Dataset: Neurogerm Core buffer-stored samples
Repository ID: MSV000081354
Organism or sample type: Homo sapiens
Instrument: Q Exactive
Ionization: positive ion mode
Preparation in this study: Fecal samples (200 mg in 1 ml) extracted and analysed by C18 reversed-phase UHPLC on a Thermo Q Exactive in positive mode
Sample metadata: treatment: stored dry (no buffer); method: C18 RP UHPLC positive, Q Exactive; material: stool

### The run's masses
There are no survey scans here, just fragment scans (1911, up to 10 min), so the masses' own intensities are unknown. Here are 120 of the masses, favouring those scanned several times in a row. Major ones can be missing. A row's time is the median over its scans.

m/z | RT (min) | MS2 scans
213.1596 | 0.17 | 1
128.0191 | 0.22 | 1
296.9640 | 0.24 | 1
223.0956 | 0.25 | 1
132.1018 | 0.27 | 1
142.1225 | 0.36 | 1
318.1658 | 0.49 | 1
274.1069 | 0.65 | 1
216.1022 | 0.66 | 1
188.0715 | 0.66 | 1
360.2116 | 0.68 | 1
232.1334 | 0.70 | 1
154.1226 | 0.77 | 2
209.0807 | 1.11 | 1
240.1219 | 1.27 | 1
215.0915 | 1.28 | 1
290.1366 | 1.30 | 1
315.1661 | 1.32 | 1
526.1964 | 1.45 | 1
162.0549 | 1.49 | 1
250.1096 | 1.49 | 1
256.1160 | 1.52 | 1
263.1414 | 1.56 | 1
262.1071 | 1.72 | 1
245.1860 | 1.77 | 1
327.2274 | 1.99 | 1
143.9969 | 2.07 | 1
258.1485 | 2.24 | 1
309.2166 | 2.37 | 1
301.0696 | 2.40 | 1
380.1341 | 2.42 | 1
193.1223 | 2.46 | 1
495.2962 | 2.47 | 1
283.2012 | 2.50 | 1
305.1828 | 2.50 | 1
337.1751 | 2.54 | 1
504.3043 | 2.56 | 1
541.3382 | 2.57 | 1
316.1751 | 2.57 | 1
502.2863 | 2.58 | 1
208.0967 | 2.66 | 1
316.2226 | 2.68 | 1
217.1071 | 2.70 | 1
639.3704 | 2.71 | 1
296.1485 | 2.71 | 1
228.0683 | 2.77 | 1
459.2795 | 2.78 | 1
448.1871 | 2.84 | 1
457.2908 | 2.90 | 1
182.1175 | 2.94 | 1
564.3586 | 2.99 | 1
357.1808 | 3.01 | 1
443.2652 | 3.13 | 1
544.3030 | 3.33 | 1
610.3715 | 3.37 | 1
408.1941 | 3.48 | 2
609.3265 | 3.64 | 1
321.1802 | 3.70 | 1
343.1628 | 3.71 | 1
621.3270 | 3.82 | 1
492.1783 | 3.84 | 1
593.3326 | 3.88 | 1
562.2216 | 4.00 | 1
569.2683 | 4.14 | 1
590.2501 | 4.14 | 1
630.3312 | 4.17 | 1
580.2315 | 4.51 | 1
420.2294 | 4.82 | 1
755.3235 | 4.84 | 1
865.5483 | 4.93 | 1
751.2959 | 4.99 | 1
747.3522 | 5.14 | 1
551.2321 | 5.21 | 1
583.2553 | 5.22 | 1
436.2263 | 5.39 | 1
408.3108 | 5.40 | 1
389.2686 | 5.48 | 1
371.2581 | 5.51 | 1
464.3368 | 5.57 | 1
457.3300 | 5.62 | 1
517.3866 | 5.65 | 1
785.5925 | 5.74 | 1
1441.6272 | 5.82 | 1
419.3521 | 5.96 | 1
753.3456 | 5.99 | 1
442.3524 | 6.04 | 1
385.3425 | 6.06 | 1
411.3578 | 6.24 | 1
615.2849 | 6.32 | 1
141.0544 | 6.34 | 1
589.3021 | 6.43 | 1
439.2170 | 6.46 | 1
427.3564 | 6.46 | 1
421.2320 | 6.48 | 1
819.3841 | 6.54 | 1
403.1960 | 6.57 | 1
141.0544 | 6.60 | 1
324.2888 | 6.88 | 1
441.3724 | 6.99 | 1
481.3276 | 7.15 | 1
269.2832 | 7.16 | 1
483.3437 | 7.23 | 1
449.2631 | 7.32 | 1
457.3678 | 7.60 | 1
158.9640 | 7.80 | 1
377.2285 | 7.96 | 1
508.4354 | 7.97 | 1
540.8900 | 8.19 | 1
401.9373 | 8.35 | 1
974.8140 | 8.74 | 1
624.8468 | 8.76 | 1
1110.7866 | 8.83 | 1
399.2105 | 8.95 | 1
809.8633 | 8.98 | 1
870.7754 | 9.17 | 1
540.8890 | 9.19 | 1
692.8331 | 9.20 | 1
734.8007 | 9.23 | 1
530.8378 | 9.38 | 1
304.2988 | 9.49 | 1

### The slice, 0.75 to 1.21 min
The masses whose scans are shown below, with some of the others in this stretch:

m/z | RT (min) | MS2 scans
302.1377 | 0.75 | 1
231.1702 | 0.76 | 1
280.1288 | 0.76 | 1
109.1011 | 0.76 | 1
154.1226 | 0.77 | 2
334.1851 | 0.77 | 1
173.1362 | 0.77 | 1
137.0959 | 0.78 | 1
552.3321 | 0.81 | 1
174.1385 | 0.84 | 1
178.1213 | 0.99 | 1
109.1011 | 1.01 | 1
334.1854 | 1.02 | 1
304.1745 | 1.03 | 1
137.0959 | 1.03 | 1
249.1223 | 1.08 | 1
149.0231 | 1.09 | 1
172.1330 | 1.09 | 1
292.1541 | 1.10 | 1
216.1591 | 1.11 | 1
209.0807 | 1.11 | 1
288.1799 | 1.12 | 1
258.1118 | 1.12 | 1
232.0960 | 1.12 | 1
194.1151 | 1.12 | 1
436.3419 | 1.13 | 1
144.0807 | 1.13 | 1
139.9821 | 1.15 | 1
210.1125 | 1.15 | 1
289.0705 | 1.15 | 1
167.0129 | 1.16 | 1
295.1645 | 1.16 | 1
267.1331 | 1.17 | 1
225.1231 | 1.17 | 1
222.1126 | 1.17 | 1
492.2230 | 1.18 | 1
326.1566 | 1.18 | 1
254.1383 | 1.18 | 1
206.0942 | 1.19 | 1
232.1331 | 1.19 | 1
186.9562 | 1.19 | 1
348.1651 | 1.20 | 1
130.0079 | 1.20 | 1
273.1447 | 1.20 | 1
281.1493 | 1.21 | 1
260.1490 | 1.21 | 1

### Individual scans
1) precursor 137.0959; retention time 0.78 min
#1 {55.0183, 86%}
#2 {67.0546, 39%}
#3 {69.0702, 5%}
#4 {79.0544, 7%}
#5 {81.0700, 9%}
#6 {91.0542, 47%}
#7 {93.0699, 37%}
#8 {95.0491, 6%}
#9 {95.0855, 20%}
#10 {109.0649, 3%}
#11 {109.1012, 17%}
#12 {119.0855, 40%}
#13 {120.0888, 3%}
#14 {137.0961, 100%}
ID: Peaks explained: 119.0855 C9H11+, 95.0855 C7H11+, 93.0699 C7H9+, 91.0542 C7H7+, 67.0546 C5H7+, 55.0183 C3H3O+. Ion formula C9H13O+; adduct and structure open. May be an in-source fragment.

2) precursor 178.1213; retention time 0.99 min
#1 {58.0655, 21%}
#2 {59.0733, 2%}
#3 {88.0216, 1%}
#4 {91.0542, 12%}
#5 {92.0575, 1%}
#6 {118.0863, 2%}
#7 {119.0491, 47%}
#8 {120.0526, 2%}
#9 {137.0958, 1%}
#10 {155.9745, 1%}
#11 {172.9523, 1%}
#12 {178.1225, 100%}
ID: Ion formula C11H16NO+; adduct and structure open.
Structure candidates for C11H16NO [M]+, most likely first: (2-formylphenyl)methyl-trimethylazanium, C[N+](C)(C)Cc1ccccc1C=O (16%) | trimethyl(phenacyl)azanium, C[N+](C)(C)CC(=O)c1ccccc1 (9%) | (3-formylphenyl)methyl-trimethylazanium, C[N+](C)(C)Cc1cccc(C=O)c1 (6%) | not listed (69%)

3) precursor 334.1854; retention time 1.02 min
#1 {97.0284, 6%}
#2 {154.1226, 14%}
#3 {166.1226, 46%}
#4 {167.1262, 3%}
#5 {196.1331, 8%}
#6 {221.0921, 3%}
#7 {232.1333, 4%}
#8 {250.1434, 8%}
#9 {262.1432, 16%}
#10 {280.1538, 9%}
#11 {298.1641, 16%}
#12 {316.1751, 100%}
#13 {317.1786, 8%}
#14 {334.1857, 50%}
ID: Ion C15H28NO7+, likely [M+H]+ of C15H27NO7; structure open.

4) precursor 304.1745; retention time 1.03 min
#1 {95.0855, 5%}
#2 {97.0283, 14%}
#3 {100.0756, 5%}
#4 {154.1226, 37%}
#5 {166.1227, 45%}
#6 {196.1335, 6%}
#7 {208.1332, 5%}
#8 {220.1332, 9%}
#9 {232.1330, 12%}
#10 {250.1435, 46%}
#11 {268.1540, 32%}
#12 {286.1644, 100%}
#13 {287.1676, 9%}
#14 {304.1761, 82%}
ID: Fragments: 286.1644 C14H24NO5+, 268.1540 C14H22NO4+, 250.1435 C14H20NO3+, 166.1227 C10H16NO+, 154.1226 C9H16NO+, 97.0283 C5H5O2+. Ion C14H26NO6+, likely [M+H]+ of C14H25NO6; structure open.
Structure candidates for C14H25NO6 [M+H]+, most likely first: O=C(O)CC1(CNCC2(O)OCC(O)C2O)CCCCC1 (in silico) (14%) | CC(C)CC1CC(=O)N(CC2(O)OCC(O)C(O)C2O)C1 (3%) | not listed (83%)

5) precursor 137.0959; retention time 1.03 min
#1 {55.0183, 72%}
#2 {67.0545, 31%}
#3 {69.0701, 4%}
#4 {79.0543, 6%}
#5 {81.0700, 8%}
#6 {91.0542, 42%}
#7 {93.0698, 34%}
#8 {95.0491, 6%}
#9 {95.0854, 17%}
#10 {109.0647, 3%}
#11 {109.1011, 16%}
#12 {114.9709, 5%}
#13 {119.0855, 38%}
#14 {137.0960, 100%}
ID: Ion formula C9H13O+; adduct and structure open. May be an in-source fragment.

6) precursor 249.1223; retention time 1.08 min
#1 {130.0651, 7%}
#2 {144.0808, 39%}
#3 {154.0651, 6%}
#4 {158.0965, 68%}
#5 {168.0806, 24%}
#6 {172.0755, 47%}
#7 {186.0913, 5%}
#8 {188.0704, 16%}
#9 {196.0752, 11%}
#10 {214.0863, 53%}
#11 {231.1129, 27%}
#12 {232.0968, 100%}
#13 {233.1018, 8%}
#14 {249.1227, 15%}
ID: Ion C13H17N2O3+, likely [M+H]+ of C13H16N2O3; structure open.
Structure candidates for C13H16N2O3 [M+H]+, most likely first: 2-amino-3-[2-(2-hydroxyethyl)-1H-indol-3-yl]propanoic acid, NC(Cc1c(CCO)[nH]c2ccccc12)C(=O)O (19%) | NC(CC12OCCC1Nc1ccccc12)C(=O)O (3%) | NC(CC12CCOC1Nc1ccccc12)C(=O)O (3%) | not listed (75%)

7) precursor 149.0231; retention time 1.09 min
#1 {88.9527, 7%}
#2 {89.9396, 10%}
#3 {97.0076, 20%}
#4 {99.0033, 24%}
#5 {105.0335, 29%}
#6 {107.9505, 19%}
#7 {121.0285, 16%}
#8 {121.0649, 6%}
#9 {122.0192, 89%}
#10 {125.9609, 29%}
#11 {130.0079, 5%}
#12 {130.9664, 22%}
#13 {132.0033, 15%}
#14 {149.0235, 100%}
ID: Best ion formula, uncertain: C8H5O3+. This spectrum alone may not be enough to confirm it.

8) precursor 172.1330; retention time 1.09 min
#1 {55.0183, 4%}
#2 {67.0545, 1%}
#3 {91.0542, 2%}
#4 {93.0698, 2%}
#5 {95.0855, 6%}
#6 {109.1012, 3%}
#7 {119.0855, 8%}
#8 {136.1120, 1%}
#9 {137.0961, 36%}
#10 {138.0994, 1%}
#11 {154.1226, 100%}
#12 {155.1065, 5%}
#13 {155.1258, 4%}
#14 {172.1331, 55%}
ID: Neutral formula C9H17NO2 ([M+H]+); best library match gabapentin, SMILES NCC1(CC(=O)O)CCCCC1.

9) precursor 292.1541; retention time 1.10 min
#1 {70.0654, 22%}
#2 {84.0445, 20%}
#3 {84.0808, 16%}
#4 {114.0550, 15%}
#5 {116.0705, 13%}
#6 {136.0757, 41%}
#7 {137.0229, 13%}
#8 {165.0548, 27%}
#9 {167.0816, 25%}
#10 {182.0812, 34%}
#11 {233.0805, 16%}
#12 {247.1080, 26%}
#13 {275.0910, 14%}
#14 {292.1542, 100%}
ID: Ion C16H22NO4+, likely [M+H]+ of C16H21NO4; structure open.
Structure candidates for C16H21NO4 [M+H]+, most likely first: CCCCC=CC(=O)NC(Cc1ccc(O)cc1)C(=O)O (in silico) (17%) | O=C(NC(Cc1ccc(O)cc1)C(=O)O)C1CCCCC1 (17%) | not listed (66%)

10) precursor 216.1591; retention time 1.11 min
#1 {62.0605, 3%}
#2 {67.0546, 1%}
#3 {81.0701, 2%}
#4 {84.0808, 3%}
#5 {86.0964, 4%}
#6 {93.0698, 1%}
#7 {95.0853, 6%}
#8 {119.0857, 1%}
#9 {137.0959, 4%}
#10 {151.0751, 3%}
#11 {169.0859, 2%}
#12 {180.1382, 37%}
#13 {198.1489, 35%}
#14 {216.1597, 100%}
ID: Fragments: 198.1489 C11H20NO2+, 180.1382 C11H18NO+, 95.0853 C7H11+. Ion C11H22NO3+, likely [M+H]+ of C11H21NO3; structure open.

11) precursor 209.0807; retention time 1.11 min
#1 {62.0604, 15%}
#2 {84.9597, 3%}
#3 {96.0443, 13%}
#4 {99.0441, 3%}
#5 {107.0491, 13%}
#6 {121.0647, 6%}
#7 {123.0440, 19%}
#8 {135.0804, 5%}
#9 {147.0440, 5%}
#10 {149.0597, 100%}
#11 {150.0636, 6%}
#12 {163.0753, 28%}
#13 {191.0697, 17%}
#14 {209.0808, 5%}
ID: Assigned ions: 191.0697 C11H11O3+, 163.0753 C10H11O2+, 149.0597 C9H9O2+, 123.0440 C7H7O2+. Ion formula C11H13O4+; adduct and structure open.

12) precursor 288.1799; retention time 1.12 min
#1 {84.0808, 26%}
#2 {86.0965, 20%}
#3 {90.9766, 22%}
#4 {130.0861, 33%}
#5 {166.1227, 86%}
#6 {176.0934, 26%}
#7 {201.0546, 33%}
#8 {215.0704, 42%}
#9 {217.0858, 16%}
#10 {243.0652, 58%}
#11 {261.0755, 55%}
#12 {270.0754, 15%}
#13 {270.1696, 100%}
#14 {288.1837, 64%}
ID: Neutral losses: H2O to 270.1696. By mass alone: 166.1227 C10H16NO+, 86.0965 C5H12N+, 84.0808 C5H10N+. Possible markers: 86.0965 (leucine or isoleucine immonium), 84.0808 (lysine or pipecolate immonium).

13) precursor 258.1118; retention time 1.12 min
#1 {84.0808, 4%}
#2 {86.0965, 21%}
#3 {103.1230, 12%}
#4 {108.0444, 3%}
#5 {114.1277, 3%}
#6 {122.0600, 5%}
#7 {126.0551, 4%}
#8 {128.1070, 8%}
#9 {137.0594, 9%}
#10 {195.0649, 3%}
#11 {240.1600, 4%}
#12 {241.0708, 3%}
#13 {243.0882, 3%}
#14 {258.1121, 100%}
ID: Best ion formula, uncertain: C15H16NO3+. A better scan would help confirm this.

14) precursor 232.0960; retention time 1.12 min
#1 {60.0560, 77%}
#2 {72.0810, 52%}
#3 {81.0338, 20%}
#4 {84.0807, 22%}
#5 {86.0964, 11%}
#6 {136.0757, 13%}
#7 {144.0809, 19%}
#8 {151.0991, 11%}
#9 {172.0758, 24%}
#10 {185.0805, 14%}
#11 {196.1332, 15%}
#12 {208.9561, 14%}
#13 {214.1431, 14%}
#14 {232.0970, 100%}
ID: Elutes with scan 6, and together they fit one molecule, C13H16N2O3, as [M+H]+ there and [M+H-NH3]+ here. That would make the ion C13H14NO3+.

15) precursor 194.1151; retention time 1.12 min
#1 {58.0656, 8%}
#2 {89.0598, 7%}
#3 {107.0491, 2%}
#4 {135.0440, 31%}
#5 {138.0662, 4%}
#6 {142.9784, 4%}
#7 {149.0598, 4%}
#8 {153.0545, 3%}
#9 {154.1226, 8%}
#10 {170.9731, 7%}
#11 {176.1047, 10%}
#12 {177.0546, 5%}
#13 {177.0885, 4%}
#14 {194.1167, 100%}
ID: Neutral losses: NH3 to 177.0885, H2O to 176.1047. By mass alone: 154.1226 C9H16NO+, 138.0662 C6H8N3O+, 89.0598 C4H9O2+, 58.0656 C3H8N+. Possible markers: 89.0598 (polyethylene glycol unit).

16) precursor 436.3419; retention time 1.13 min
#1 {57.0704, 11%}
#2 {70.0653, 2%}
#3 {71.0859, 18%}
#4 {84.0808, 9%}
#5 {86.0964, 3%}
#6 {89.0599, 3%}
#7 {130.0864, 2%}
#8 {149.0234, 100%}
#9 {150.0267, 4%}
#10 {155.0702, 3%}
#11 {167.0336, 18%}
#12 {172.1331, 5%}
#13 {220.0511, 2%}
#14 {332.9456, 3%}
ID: Fragments: 167.0336 C8H7O4+, 149.0234 C8H5O3+, 71.0859 C5H11+, 57.0704 C4H9+. Ion C26H46NO4+, likely [M+NH4]+ of C26H42O4; structure open.

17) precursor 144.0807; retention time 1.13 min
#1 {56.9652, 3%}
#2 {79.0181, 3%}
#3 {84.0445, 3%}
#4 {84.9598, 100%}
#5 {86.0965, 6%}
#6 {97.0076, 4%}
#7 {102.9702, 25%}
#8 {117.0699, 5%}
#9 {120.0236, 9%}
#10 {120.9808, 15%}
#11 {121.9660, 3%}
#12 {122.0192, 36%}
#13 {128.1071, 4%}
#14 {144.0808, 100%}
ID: Best ion formula, uncertain: C10H10N+. Some main peaks are unassigned, so the spectrum may be mixed.

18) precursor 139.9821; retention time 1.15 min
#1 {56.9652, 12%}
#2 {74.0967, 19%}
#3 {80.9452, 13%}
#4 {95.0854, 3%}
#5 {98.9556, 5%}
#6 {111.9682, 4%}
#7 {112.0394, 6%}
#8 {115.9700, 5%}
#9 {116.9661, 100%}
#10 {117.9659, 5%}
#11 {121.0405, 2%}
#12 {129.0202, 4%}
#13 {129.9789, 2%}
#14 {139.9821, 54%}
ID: Likely inorganic or metal-containing ion. A better scan would help confirm this.

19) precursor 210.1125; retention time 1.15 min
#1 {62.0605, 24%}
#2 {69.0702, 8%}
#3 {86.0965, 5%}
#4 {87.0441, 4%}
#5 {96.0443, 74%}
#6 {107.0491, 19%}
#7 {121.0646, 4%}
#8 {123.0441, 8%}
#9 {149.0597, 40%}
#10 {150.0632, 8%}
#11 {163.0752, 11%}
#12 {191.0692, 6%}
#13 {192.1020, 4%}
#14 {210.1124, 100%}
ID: Ion formula C11H16NO3+; adduct and structure open.

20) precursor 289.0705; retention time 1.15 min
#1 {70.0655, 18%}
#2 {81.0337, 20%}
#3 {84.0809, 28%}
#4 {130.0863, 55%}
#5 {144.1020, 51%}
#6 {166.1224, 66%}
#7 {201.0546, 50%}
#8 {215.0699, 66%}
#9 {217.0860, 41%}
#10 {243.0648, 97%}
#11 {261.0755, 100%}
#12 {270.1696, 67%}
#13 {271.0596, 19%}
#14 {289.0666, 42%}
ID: Neutral losses: H2O to 271.0596, CO to 261.0755, CH2O2 to 243.0648, C2H2O3 to 215.0699. By mass alone: 144.1020 C7H14NO2+, 130.0863 C6H12NO2+, 84.0809 C5H10N+, 81.0337 C5H5O+, 70.0655 C4H8N+. Possible markers: 84.0809 (lysine or pipecolate immonium), 70.0655 (proline immonium).

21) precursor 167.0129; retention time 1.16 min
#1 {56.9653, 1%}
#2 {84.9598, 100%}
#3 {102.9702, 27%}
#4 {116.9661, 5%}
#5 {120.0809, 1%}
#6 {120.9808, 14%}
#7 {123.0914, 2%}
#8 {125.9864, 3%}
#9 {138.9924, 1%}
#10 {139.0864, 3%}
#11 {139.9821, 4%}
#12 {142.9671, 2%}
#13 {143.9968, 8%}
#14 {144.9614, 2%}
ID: Likely inorganic or metal-containing ion.

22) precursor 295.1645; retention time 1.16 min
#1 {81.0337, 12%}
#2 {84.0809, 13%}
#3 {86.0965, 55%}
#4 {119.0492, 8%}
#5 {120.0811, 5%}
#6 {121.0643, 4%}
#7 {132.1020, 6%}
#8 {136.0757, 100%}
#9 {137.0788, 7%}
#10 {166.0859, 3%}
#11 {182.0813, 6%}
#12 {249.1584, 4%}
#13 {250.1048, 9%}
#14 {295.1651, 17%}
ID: Assigned product ions: 182.0813 C9H12NO3+, 136.0757 C8H10NO+, 119.0492 C8H7O+, 86.0965 C5H12N+, 84.0809 C5H10N+, 81.0337 C5H5O+. [M+H]+ of C15H22N2O4: H-Leu-Tyr-OH, CC(C)CC(N)C(=O)NC(Cc1ccc(O)cc1)C(=O)O, or an isomer much like it.
Structure candidates for C15H22N2O4 [M+H]+, most likely first: H-Leu-Tyr-OH, CC(C)CC(N)C(=O)NC(Cc1ccc(O)cc1)C(=O)O (44%) | Ile-Tyr, CCC(C)C(N)C(=O)NC(Cc1ccc(O)cc1)C(=O)O (7%) | not listed (49%)

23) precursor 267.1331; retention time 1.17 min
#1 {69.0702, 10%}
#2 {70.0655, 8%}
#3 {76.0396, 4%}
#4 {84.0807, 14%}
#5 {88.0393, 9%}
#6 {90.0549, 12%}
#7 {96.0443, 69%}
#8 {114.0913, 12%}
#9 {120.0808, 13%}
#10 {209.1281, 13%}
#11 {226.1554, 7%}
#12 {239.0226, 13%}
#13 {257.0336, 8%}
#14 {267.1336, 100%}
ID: Ion C13H19N2O4+, likely [M+H]+ of C13H18N2O4; structure open.

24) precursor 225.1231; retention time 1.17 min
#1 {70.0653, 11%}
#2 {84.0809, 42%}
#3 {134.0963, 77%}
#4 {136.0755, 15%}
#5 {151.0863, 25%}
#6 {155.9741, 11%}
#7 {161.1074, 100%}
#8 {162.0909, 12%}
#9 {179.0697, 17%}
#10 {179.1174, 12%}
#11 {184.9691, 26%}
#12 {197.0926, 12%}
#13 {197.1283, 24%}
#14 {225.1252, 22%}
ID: Fragment formulas: 197.1283 C10H17N2O2+, 179.0697 C10H11O3+, 161.1074 C10H13N2+, 151.0863 C8H11N2O+, 134.0963 C9H12N+, 84.0809 C5H10N+. Ion C11H17N2O3+, likely [M+H]+ of C11H16N2O3; structure open.
Structure candidates for C11H16N2O3 [M+H]+, most likely first: 2-amino-6-(2-formylpyrrol-1-yl)hexanoic acid, NC(CCCCn1cccc1C=O)C(=O)O (20%) | O=CNC(CCCCn1cccc1)C(=O)O (in silico) (5%) | not listed (75%)

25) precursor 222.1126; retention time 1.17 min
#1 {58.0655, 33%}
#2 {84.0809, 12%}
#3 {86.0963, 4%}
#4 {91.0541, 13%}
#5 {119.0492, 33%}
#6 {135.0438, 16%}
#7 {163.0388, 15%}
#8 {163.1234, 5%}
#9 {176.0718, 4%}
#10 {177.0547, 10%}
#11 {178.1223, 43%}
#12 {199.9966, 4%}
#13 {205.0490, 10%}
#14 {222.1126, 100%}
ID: Ion formula C12H16NO3+; adduct and structure open.

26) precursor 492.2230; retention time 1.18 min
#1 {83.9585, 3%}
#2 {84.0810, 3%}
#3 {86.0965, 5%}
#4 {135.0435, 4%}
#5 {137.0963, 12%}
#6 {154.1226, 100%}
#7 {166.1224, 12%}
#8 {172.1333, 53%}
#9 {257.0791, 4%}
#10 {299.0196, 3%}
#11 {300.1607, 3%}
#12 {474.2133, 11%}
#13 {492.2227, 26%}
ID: Candidate ion formulas, none certain: C25H34NO9+ 0.84. Neutral losses: H2O to 474.2133. By mass alone: 172.1333 C9H18NO2+, 154.1226 C9H16NO+, 137.0963 C9H13O+.

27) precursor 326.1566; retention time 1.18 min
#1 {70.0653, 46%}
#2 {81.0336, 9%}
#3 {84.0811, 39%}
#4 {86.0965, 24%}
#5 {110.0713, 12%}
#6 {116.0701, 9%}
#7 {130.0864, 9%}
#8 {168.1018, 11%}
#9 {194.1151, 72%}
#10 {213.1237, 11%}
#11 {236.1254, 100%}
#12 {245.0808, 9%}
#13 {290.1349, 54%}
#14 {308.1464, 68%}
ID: Candidate ion formulas, none certain: C12H20N7O4+ 0.56; C14H25NNaO6+ 0.15. Top candidate: [M+H]+ of C12H19N7O4. Neutral losses: H2O to 308.1464, 2 H2O to 290.1349, C5H8O4 to 194.1151. By mass alone: 116.0701 C5H10NO2+, 110.0713 C5H8N3+, 86.0965 C5H12N+, 84.0811 C5H10N+, 70.0653 C4H8N+. Possible markers: 86.0965 (leucine or isoleucine immonium), 84.0811 (lysine or pipecolate immonium), 70.0653 (proline immonium).

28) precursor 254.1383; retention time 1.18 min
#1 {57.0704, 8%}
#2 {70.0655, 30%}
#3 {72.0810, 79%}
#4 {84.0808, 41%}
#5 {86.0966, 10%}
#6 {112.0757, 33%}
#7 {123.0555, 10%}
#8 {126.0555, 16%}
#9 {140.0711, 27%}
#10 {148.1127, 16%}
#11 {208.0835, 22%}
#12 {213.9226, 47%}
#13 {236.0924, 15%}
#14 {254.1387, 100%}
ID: Best ion formula, uncertain: C13H20NO4+.

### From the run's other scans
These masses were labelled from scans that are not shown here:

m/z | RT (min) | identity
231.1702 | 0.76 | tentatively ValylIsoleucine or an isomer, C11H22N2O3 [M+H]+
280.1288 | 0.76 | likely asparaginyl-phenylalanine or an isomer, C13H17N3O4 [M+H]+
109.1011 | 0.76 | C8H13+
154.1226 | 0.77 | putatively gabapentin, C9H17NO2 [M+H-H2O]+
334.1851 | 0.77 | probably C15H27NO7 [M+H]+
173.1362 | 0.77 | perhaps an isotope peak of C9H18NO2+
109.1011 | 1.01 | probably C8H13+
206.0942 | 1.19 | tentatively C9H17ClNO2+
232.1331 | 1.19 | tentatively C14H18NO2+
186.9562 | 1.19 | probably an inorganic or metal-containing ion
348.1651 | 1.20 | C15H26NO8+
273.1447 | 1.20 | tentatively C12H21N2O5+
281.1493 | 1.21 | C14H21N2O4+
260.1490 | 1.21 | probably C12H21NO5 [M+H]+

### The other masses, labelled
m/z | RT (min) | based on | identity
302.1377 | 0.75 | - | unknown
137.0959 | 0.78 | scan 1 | C9H13O+
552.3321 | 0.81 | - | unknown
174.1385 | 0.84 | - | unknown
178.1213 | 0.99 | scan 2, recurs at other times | C11H16NO+ (perhaps background, or a peak's tail)
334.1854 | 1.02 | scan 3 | probably C15H27NO7 [M+H]+
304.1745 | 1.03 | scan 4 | probably C14H25NO6 [M+H]+
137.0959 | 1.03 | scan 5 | C9H13O+
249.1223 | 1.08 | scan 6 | probably C13H16N2O3 [M+H]+
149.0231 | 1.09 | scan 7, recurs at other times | tentatively C8H5O3+ (perhaps background, or a peak's tail)
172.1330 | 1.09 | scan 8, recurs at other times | putatively gabapentin, C9H17NO2 [M+H]+ (perhaps background, or a peak's tail)
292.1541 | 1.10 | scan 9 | probably C16H21NO4 [M+H]+
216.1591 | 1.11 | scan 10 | probably C11H21NO3 [M+H]+
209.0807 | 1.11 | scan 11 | C11H13O4+
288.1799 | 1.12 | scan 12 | unknown
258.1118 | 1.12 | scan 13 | tentatively C15H16NO3+
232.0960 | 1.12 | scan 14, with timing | probably [M+H-NH3]+ of the molecule that gives 249.1223 (C13H16N2O3)
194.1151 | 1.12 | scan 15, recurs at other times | unknown (perhaps background, or a peak's tail)
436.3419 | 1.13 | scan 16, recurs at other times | probably C26H42O4 [M+NH4]+ (perhaps background, or a peak's tail)
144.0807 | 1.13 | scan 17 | tentatively C10H10N+ (the spectrum may be mixed)
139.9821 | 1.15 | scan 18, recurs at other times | probably an inorganic or metal-containing ion (perhaps background, or a peak's tail)
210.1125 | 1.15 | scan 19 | C11H16NO3+
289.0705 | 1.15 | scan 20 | unknown
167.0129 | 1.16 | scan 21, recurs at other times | probably an inorganic or metal-containing ion (perhaps background, or a peak's tail)
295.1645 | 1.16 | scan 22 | H-Leu-Tyr-OH or an isomer, C15H22N2O4 [M+H]+
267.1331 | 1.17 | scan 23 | probably C13H18N2O4 [M+H]+
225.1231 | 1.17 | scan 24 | probably C11H16N2O3 [M+H]+
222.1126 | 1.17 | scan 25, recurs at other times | C12H16NO3+ (perhaps background, or a peak's tail)
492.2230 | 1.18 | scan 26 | unknown
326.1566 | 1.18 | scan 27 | unknown
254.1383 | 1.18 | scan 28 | tentatively C13H20NO4+
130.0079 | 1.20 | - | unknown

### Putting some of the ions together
- At 1.08 min, 2 masses probably come from one molecule, C13H16N2O3: 249.1223 [M+H]+ and 232.0960 [M+H-NH3]+.